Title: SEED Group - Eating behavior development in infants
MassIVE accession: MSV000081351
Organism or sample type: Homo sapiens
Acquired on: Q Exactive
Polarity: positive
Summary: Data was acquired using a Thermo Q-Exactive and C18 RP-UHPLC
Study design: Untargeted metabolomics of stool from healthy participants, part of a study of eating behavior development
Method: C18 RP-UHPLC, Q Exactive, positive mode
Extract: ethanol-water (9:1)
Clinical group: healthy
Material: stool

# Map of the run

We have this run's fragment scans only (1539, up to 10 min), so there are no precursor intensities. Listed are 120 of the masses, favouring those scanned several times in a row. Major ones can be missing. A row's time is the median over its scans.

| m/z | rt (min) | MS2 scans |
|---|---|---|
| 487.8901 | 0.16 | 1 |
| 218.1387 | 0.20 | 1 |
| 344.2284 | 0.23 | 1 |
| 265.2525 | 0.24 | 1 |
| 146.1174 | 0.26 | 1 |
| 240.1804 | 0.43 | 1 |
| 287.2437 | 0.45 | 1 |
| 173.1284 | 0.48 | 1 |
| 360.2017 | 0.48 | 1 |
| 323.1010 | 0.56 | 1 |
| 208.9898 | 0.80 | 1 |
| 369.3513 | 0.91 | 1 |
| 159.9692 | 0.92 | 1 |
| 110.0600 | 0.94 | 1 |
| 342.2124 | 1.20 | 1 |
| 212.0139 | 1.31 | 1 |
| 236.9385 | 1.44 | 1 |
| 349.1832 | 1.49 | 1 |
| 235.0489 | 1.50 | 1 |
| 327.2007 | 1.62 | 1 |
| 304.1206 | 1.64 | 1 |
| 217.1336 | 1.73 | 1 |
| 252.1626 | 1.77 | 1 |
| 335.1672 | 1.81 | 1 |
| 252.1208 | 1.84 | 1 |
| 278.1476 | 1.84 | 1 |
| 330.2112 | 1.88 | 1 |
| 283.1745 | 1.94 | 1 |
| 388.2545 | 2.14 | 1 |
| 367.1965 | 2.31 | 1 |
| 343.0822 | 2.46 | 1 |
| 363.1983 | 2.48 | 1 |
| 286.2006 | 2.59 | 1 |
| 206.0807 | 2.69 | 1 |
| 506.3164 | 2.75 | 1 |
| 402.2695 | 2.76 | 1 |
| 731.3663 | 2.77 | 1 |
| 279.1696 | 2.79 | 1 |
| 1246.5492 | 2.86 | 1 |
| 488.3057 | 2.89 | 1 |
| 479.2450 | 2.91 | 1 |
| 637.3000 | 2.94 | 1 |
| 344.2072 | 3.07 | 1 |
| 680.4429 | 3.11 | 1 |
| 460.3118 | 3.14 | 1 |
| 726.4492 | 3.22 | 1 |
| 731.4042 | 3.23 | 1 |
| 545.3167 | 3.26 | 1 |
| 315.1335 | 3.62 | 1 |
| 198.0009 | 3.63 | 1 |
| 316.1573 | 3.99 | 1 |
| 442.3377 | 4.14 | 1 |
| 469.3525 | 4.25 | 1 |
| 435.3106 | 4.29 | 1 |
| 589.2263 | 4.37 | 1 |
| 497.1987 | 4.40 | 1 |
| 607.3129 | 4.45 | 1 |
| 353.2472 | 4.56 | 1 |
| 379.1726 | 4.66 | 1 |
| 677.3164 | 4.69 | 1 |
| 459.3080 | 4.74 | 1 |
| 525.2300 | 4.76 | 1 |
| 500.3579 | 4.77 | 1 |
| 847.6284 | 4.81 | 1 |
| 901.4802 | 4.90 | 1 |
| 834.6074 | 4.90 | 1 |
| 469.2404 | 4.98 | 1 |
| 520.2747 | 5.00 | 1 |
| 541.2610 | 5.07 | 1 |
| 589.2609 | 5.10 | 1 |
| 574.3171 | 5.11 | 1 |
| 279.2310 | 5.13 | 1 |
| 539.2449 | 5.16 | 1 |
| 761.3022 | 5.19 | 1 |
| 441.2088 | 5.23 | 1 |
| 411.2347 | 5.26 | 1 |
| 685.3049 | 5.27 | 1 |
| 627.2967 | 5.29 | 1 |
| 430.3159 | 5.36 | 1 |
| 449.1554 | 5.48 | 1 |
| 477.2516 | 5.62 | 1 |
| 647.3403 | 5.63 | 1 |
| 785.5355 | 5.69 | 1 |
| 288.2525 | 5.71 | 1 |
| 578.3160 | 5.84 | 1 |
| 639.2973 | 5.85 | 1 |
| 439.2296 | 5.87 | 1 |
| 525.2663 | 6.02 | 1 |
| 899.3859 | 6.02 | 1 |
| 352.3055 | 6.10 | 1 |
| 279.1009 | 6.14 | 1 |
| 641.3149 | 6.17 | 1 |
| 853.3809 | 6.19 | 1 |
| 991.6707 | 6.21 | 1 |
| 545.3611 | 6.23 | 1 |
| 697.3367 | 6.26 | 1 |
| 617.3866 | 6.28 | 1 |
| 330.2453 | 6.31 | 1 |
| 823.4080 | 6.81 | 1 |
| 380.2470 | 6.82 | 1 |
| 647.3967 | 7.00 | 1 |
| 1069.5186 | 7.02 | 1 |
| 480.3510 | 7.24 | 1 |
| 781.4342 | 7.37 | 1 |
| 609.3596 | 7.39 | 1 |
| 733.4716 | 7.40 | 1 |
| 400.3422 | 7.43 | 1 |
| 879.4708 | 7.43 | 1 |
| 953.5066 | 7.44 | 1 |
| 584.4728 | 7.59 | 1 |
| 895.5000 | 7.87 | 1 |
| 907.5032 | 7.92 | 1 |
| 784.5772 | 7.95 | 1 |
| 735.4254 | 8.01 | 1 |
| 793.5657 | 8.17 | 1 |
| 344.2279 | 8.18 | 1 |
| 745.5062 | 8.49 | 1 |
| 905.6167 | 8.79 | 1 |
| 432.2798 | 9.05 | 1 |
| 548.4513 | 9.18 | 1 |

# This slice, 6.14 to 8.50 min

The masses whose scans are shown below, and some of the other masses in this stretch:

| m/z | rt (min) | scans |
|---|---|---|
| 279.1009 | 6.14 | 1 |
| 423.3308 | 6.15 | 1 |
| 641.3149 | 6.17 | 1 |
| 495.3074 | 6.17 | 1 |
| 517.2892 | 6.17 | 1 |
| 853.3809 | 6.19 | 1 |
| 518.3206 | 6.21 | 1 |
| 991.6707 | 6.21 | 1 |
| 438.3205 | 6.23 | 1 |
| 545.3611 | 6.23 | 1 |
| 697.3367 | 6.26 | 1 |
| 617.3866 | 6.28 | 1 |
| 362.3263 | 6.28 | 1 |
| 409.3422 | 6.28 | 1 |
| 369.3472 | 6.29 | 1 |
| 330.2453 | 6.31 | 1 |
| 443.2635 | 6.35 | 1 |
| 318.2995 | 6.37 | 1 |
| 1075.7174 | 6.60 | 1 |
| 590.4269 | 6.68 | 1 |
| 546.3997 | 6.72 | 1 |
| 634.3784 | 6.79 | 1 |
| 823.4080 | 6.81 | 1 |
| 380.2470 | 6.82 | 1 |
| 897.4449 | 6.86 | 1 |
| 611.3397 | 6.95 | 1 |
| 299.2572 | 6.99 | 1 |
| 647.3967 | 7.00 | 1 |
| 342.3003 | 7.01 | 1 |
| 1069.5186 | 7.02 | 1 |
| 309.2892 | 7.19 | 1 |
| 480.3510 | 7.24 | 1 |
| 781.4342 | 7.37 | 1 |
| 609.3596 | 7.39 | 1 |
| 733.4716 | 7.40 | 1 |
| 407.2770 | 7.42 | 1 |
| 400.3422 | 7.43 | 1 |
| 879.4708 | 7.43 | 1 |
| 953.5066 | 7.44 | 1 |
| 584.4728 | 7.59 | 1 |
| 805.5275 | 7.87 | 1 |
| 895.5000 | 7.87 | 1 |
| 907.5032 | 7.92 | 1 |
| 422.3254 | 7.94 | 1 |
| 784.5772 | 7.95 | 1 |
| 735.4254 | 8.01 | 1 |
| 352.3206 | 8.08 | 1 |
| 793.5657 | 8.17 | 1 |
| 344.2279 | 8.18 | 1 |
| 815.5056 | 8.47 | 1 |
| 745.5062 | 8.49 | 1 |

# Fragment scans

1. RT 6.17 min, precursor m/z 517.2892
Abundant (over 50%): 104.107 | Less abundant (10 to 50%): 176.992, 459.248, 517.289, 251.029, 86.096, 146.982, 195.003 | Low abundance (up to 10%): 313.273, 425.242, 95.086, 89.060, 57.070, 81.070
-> By mass alone: 104.107 C5H14NO+, 95.086 C7H11+, 89.060 C4H9O2+, 86.096 C5H12N+. Possible markers: 104.107 (choline), 86.096 (leucine or isoleucine immonium). Formula: undetermined. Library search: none.

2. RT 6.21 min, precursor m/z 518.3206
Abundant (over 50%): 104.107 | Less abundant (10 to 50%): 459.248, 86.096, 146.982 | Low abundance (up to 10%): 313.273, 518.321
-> C24H50NO7P, seen as [M+Na]+: LPC 16:0. (lysophosphatidylcholine).
Annotated peaks: 86.096: C5H12N+; 104.107: C5H14NO+; 146.982: C2H5NaO4P+; 313.273: C19H37O3+; 459.248: C21H41NaO7P+ loss of C3H9N; 518.321: C24H50NNaO7P+ (precursor)

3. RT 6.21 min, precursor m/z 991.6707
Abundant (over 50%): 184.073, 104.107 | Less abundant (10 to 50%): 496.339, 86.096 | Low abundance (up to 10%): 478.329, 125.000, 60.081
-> Comes out with scan 2, and together they fit one molecule, C24H50NO7P, as [M+Na]+ there and [2M+H]+ here. So this ion is probably C48H101N2O14P2+.
Annotated peaks: 60.081: C3H10N+; 86.096: C5H12N+; 104.107: C5H14NO+; 125.000: C2H6O4P+; 184.073: C5H15NO4P+; 478.329: C24H49NO6P+; 496.339: C24H51NO7P+

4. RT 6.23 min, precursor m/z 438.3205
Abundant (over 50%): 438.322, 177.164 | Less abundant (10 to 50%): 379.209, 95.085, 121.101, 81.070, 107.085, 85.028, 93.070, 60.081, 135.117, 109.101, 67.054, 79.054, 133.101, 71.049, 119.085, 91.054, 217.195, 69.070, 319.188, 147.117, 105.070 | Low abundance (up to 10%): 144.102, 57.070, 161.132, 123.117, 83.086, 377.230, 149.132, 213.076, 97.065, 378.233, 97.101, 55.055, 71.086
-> [M+H]+ of CAR 18:3;O, C25H43NO5 (rule-based lipid annotation).
Annotated peaks: 55.055: C4H7+; 57.070: C4H9+; 60.081: C3H10N+; 67.054: C5H7+; 69.070: C5H9+; 71.049: C4H7O+; 71.086: C5H11+; 79.054: C6H7+; 81.070: C6H9+; 83.086: C6H11+; 85.028: C4H5O2+; 91.054: C7H7+; 93.070: C7H9+; 95.085: C7H11+; 97.065: C6H9O+; 97.101: C7H13+; 105.070: C8H9+; 107.085: C8H11+; 109.101: C8H13+; 119.085: C9H11+; 121.101: C9H13+; 123.117: C9H15+; 135.117: C10H15+; 144.102: C7H14NO2+; 147.117: C11H15+; 149.132: C11H17+; 161.132: C12H17+; 177.164: C13H21+; 213.076: C10H13O5+; 217.195: C16H25+; 438.322: C25H44NO5+ (precursor)

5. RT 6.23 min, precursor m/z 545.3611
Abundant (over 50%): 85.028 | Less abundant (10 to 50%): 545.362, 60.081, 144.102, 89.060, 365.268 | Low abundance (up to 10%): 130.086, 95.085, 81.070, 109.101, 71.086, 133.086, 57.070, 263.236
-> Ranked ion formulas (unconfirmed): C28H53N2O6S+, score 0.54. Assuming C28H53N2O6S+: fragment formulas: 365.268 C22H37O4+, 263.236 C18H31O+, 144.102 C7H14NO2+, 130.086 C6H12NO2+, 109.101 C8H13+, 95.085 C7H11+, 85.028 C4H5O2+, 81.070 C6H9+, 71.086 C5H11+, 60.081 C3H10N+, 57.070 C4H9+. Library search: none.

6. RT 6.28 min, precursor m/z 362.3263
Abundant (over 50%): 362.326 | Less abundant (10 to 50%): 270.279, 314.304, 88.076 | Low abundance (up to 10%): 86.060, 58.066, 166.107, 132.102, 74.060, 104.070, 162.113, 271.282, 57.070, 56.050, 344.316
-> Ion formula C20H44NO4+; adduct and structure open. (p = 0.97). Likely class: Organonitrogen compounds.
Annotated peaks: 56.050: C3H6N+; 57.070: C4H9+; 58.066: C3H8N+; 74.060: C3H8NO+; 86.060: C4H8NO+; 88.076: C4H10NO+; 104.070: C4H10NO2+; 132.102: C6H14NO2+; 162.113: C7H16NO3+; 166.107: C6H16NO4+ loss of C14H28; 270.279: C17H36NO+ loss of C3H8O3; 314.304: C19H40NO2+ loss of CH4O2; 344.316: C20H42NO3+ loss of H2O; 362.326: C20H44NO4+ (precursor)

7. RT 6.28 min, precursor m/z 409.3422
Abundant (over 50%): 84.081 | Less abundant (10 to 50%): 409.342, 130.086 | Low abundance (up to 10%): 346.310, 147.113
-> Likely formula C24H44N2O3 ([M+H]+, ion C24H45N2O3+). (p = 0.99). Likely class: Carboxylic acids and derivatives.
Annotated peaks: 84.081: C5H10N+; 130.086: C6H12NO2+; 147.113: C6H15N2O2+; 346.310: C23H40NO+ loss of CH5NO2; 409.342: C24H45N2O3+ (precursor)

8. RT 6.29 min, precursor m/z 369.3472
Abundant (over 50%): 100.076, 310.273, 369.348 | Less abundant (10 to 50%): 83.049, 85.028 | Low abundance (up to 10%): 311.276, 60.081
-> Ion formula C22H45N2O2+; adduct and structure open. (p = 0.93).
Annotated peaks: 60.081: C3H10N+; 83.049: C5H7O+; 85.028: C4H5O2+; 100.076: C5H10NO+; 310.273: C19H36NO2+ loss of C3H9N; 369.348: C22H45N2O2+ (precursor)

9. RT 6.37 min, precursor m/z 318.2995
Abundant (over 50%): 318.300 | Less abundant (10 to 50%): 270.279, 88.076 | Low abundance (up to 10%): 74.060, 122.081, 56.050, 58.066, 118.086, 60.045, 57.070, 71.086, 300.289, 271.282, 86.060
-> Ion formula C18H40NO3+; adduct and structure open. (p = 0.98). Likely class: Organonitrogen compounds.
Annotated peaks: 56.050: C3H6N+; 57.070: C4H9+; 58.066: C3H8N+; 60.045: C2H6NO+; 71.086: C5H11+; 74.060: C3H8NO+; 86.060: C4H8NO+; 88.076: C4H10NO+; 118.086: C5H12NO2+; 122.081: C4H12NO3+ loss of C14H28; 270.279: C17H36NO+ loss of CH4O2; 300.289: C18H38NO2+ loss of H2O; 318.300: C18H40NO3+ (precursor)

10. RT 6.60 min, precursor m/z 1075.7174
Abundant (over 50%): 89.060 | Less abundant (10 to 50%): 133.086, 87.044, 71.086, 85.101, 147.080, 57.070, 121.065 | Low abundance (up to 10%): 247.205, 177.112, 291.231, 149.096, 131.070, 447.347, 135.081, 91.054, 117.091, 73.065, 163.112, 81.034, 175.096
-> By mass alone: 149.096 C10H13O+, 135.081 C9H11O+, 131.070 C6H11O3+, 121.065 C8H9O+, 91.054 C7H7+, 89.060 C4H9O2+, 87.044 C4H7O2+, 85.101 C6H13+, 71.086 C5H11+, 57.070 C4H9+. Possible markers: 89.060 (polyethylene glycol unit). Formula: undetermined. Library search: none.

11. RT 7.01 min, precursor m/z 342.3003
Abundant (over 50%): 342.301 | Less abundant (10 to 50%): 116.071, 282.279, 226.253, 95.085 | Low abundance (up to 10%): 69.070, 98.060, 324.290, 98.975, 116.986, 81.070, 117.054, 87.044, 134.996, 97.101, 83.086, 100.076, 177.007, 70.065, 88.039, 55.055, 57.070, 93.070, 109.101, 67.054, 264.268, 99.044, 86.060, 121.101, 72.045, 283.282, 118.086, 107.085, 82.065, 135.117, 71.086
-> Ion formula C20H40NO3+; adduct and structure open. (p = 0.97).
Annotated peaks: 55.055: C4H7+; 57.070: C4H9+; 67.054: C5H7+; 69.070: C5H9+; 70.065: C4H8N+; 71.086: C5H11+; 72.045: C3H6NO+; 81.070: C6H9+; 82.065: C5H8N+; 83.086: C6H11+; 86.060: C4H8NO+; 87.044: C4H7O2+; 88.039: C3H6NO2+; 93.070: C7H9+; 95.085: C7H11+; 97.101: C7H13+; 98.060: C5H8NO+; 99.044: C5H7O2+; 100.076: C5H10NO+; 107.085: C8H11+; 109.101: C8H13+; 116.071: C5H10NO2+; 117.054: C5H9O3+; 118.086: C5H12NO2+; 121.101: C9H13+; 135.117: C10H15+; 226.253: C15H32N+ loss of C5H8O3; 264.268: C18H34N+ loss of C2H6O3; 282.279: C18H36NO+ loss of C2H4O2; 324.290: C20H38NO2+ loss of H2O; 342.301: C20H40NO3+ (precursor)

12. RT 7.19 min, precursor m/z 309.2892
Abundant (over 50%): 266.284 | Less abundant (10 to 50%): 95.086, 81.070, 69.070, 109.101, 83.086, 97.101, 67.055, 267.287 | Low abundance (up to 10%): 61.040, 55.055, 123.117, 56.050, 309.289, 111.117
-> [M+H]+ of C19H36N2O; a weak lead is [(9Z,12Z)-octadeca-9,12-dienyl]urea, CCCCCC=CCC=CCCCCCCCCNC(N)=O or something close to it. (p = 0.60). Likely class: Carboximidic acids and derivatives.
Annotated peaks: 55.055: C4H7+; 56.050: C3H6N+; 67.055: C5H7+; 69.070: C5H9+; 81.070: C6H9+; 83.086: C6H11+; 95.086: C7H11+; 97.101: C7H13+; 109.101: C8H13+; 111.117: C8H15+ loss of C11H22N2O; 123.117: C9H15+ loss of C10H22N2O; 266.284: C18H36N+ loss of HNCO; 309.289: C19H37N2O+ (precursor)

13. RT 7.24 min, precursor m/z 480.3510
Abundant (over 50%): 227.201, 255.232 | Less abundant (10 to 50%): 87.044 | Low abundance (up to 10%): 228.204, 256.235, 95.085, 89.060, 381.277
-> Likely formula C24H46O8 ([M+NH4]+, ion C24H50NO8+). (p = 0.96). Likely class: Fatty Acyls.
Possible structures for C24H46O8 [M+NH4]+ (probability): CCCCCCCCCCCC(=O)OCCOCCOCCOCCOCCOC(C)=O: 44%; CCCCCCCCCCCC(=O)OCCOCCOCCOCCOCCC(=O)OC: 15%; CCCCCCCCCCCCCC(=O)OCCOCCOCCOCCOCC(=O)O (in silico): 3%; other: 38%
Annotated peaks: 87.044: C4H7O2+; 89.060: C4H9O2+; 95.085: C7H11+; 227.201: C14H27O2+; 255.232: C16H31O2+

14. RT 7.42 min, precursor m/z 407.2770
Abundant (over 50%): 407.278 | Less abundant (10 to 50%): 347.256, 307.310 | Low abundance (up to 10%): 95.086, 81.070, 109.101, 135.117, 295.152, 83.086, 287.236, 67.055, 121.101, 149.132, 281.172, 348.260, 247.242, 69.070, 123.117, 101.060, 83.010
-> Likely formula C22H40O5 ([M+Na]+, ion C22H40NaO5+). (p = 0.92).
Annotated peaks: 67.055: C5H7+; 69.070: C5H9+; 81.070: C6H9+; 83.010: C2H4NaO2+; 83.086: C6H11+; 95.086: C7H11+; 101.060: C5H9O2+; 109.101: C8H13+; 121.101: C9H13+; 123.117: C9H15+; 135.117: C10H15+; 149.132: C11H17+; 247.242: C18H31+ loss of C4H9NaO5; 281.172: C14H26NaO4+ loss of C8H14O; 295.152: C14H24NaO5+ loss of C8H16; 347.256: C20H36NaO3+ loss of C2H4O2; 407.278: C22H40NaO5+ (precursor)

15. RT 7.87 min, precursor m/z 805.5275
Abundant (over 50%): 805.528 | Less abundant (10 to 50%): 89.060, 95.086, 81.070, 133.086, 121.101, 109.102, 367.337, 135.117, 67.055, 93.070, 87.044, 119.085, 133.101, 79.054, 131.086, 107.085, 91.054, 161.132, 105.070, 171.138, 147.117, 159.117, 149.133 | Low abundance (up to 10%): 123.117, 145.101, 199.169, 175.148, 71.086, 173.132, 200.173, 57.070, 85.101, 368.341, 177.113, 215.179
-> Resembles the [M+H]+ spectrum of Mogroside IIe (CC(CCC(OC1OC(CO)C(O)C(O)C1O)C(C)(C)O)C1CCC2(C)C3CC=C4C(CCC(OC5OC(CO)C(O)C(O)C5O)C4(C)C)C3(C)C(O)CC12C, m/z 801.4995); the precursor differs by +H4. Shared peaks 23, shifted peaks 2. Ion C42H77O14+, neutral C42H76O14. The link is tentative.
Annotated peaks: 67.055: C5H7+; 71.086: C5H11+; 81.070: C6H9+; 85.101: C6H13+; 89.060: C4H9O2+; 91.054: C7H7+; 93.070: C7H9+; 95.086: C7H11+; 105.070: C8H9+; 107.085: C8H11+; 109.102: C8H13+; 119.085: C9H11+; 121.101: C9H13+; 123.117: C9H15+; 131.086: C10H11+; 135.117: C10H15+; 145.101: C11H13+; 147.117: C11H15+; 149.133: C11H17+; 159.117: C12H15+; 161.132: C12H17+; 173.132: C13H17+; 175.148: C13H19+; 805.528: C42H77O14+ (precursor)

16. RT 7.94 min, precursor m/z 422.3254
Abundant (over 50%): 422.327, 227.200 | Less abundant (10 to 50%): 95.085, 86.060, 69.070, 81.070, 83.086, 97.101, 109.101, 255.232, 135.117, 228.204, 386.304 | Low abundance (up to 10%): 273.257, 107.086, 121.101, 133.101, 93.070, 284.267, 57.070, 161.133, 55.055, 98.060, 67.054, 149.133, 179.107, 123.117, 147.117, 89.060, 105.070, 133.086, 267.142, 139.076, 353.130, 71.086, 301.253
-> Best ion formula, uncertain: C25H44NO4+. (p = 0.68).
Annotated peaks: 55.055: C4H7+; 57.070: C4H9+; 67.054: C5H7+; 69.070: C5H9+; 71.086: C5H11+; 81.070: C6H9+; 83.086: C6H11+; 86.060: C4H8NO+; 93.070: C7H9+; 95.085: C7H11+; 97.101: C7H13+; 98.060: C5H8NO+; 105.070: C8H9+; 107.086: C8H11+; 109.101: C8H13+; 121.101: C9H13+; 123.117: C9H15+; 135.117: C10H15+; 139.076: C8H11O2+; 147.117: C11H15+; 149.133: C11H17+; 161.133: C12H17+; 179.107: C11H15O2+; 227.200: C14H27O2+ loss of C11H17NO2; 255.232: C16H31O2+ loss of C9H13NO2; 273.257: C20H33+ loss of C5H11NO4; 301.253: C21H33O+ loss of C4H11NO3; 386.304: C25H40NO2+ loss of 2 H2O; 422.327: C25H44NO4+ (precursor)

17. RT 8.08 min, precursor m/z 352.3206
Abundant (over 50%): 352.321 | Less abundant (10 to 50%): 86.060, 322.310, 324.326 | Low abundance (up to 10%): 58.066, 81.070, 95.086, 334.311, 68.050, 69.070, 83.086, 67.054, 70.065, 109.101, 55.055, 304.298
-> Likely formula C22H41NO2 ([M+H]+, ion C22H42NO2+). (p = 0.92).
Annotated peaks: 55.055: C4H7+; 58.066: C3H8N+; 67.054: C5H7+; 68.050: C4H6N+; 69.070: C5H9+; 70.065: C4H8N+; 81.070: C6H9+; 83.086: C6H11+; 86.060: C4H8NO+; 95.086: C7H11+; 109.101: C8H13+; 322.310: C21H40NO+ loss of CH2O; 324.326: C21H42NO+ loss of CO; 334.311: C22H40NO+ loss of H2O; 352.321: C22H42NO2+ (precursor)

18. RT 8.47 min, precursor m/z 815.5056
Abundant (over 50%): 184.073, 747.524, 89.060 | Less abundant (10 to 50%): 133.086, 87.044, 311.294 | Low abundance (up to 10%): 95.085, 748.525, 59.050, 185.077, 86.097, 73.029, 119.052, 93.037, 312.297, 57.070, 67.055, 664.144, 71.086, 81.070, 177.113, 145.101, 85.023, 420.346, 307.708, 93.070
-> By mass alone: 95.085 C7H11+, 89.060 C4H9O2+, 87.044 C4H7O2+, 86.097 C5H12N+, 81.070 C6H9+, 73.029 C3H5O2+, 71.086 C5H11+, 59.050 C3H7O+, 57.070 C4H9+. Possible markers: 89.060 (polyethylene glycol unit). Formula: undetermined. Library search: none.

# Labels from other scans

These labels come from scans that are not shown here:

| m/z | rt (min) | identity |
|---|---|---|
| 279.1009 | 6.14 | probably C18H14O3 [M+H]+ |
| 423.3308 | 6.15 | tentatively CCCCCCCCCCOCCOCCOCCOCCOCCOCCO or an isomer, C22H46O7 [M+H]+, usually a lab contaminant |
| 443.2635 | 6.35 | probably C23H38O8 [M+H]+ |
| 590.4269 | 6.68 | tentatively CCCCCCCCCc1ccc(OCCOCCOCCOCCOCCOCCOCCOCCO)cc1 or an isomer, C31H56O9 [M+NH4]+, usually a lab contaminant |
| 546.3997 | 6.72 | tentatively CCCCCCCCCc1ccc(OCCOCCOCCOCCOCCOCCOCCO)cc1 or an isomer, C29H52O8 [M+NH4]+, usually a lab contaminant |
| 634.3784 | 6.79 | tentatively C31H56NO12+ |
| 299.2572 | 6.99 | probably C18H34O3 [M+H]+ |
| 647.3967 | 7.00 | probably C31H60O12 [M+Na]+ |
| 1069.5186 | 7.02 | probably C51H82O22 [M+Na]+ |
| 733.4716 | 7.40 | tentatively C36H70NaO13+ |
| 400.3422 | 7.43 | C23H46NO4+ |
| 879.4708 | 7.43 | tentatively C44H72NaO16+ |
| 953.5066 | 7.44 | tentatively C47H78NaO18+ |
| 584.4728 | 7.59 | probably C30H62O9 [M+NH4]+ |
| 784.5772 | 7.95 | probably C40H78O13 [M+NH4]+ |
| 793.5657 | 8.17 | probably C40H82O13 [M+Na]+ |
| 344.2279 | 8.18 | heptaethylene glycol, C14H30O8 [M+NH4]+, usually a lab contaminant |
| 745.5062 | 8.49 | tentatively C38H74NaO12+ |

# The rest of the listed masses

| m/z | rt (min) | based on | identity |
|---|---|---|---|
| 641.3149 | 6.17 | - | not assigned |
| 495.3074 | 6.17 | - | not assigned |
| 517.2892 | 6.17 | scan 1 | not assigned |
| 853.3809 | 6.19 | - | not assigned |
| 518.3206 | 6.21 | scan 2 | putatively LPC 16:0, C24H50NO7P [M+Na]+ |
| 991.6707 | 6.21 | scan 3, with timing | probably [2M+H]+ of the molecule that gives 518.3206 (putatively LPC 16:0) |
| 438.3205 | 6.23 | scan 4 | CAR 18:3;O, C25H43NO5 [M+H]+ |
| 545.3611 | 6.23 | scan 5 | not assigned |
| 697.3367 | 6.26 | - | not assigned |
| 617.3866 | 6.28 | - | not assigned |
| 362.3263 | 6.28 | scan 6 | C20H44NO4+ |
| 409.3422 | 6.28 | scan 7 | probably C24H44N2O3 [M+H]+ |
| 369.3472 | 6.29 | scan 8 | C22H45N2O2+ |
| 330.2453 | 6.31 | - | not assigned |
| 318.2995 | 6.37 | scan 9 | C18H40NO3+ |
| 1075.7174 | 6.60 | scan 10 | not assigned |
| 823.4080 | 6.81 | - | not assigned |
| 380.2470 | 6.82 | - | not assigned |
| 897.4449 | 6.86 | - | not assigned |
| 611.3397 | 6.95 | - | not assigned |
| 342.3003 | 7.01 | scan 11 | C20H40NO3+ |
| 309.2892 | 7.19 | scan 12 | tentatively [(9Z,12Z)-octadeca-9,12-dienyl]urea or an isomer, C19H36N2O [M+H]+ |
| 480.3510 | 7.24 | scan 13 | probably C24H46O8 [M+NH4]+ |
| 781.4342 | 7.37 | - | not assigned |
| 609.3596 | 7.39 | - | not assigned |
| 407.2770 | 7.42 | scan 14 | probably C22H40O5 [M+Na]+ |
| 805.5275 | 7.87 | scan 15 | probably C42H76O14 [M+H]+ |
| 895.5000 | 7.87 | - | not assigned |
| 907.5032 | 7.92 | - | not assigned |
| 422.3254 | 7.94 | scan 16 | tentatively C25H44NO4+ |
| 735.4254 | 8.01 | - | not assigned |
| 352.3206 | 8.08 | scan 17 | probably C22H41NO2 [M+H]+ |
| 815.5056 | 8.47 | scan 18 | not assigned |

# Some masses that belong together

- At 6.21 min, 2 masses probably come from one molecule, putatively LPC 16:0 (C24H50NO7P): 518.3206 [M+Na]+ and 991.6707 [2M+H]+.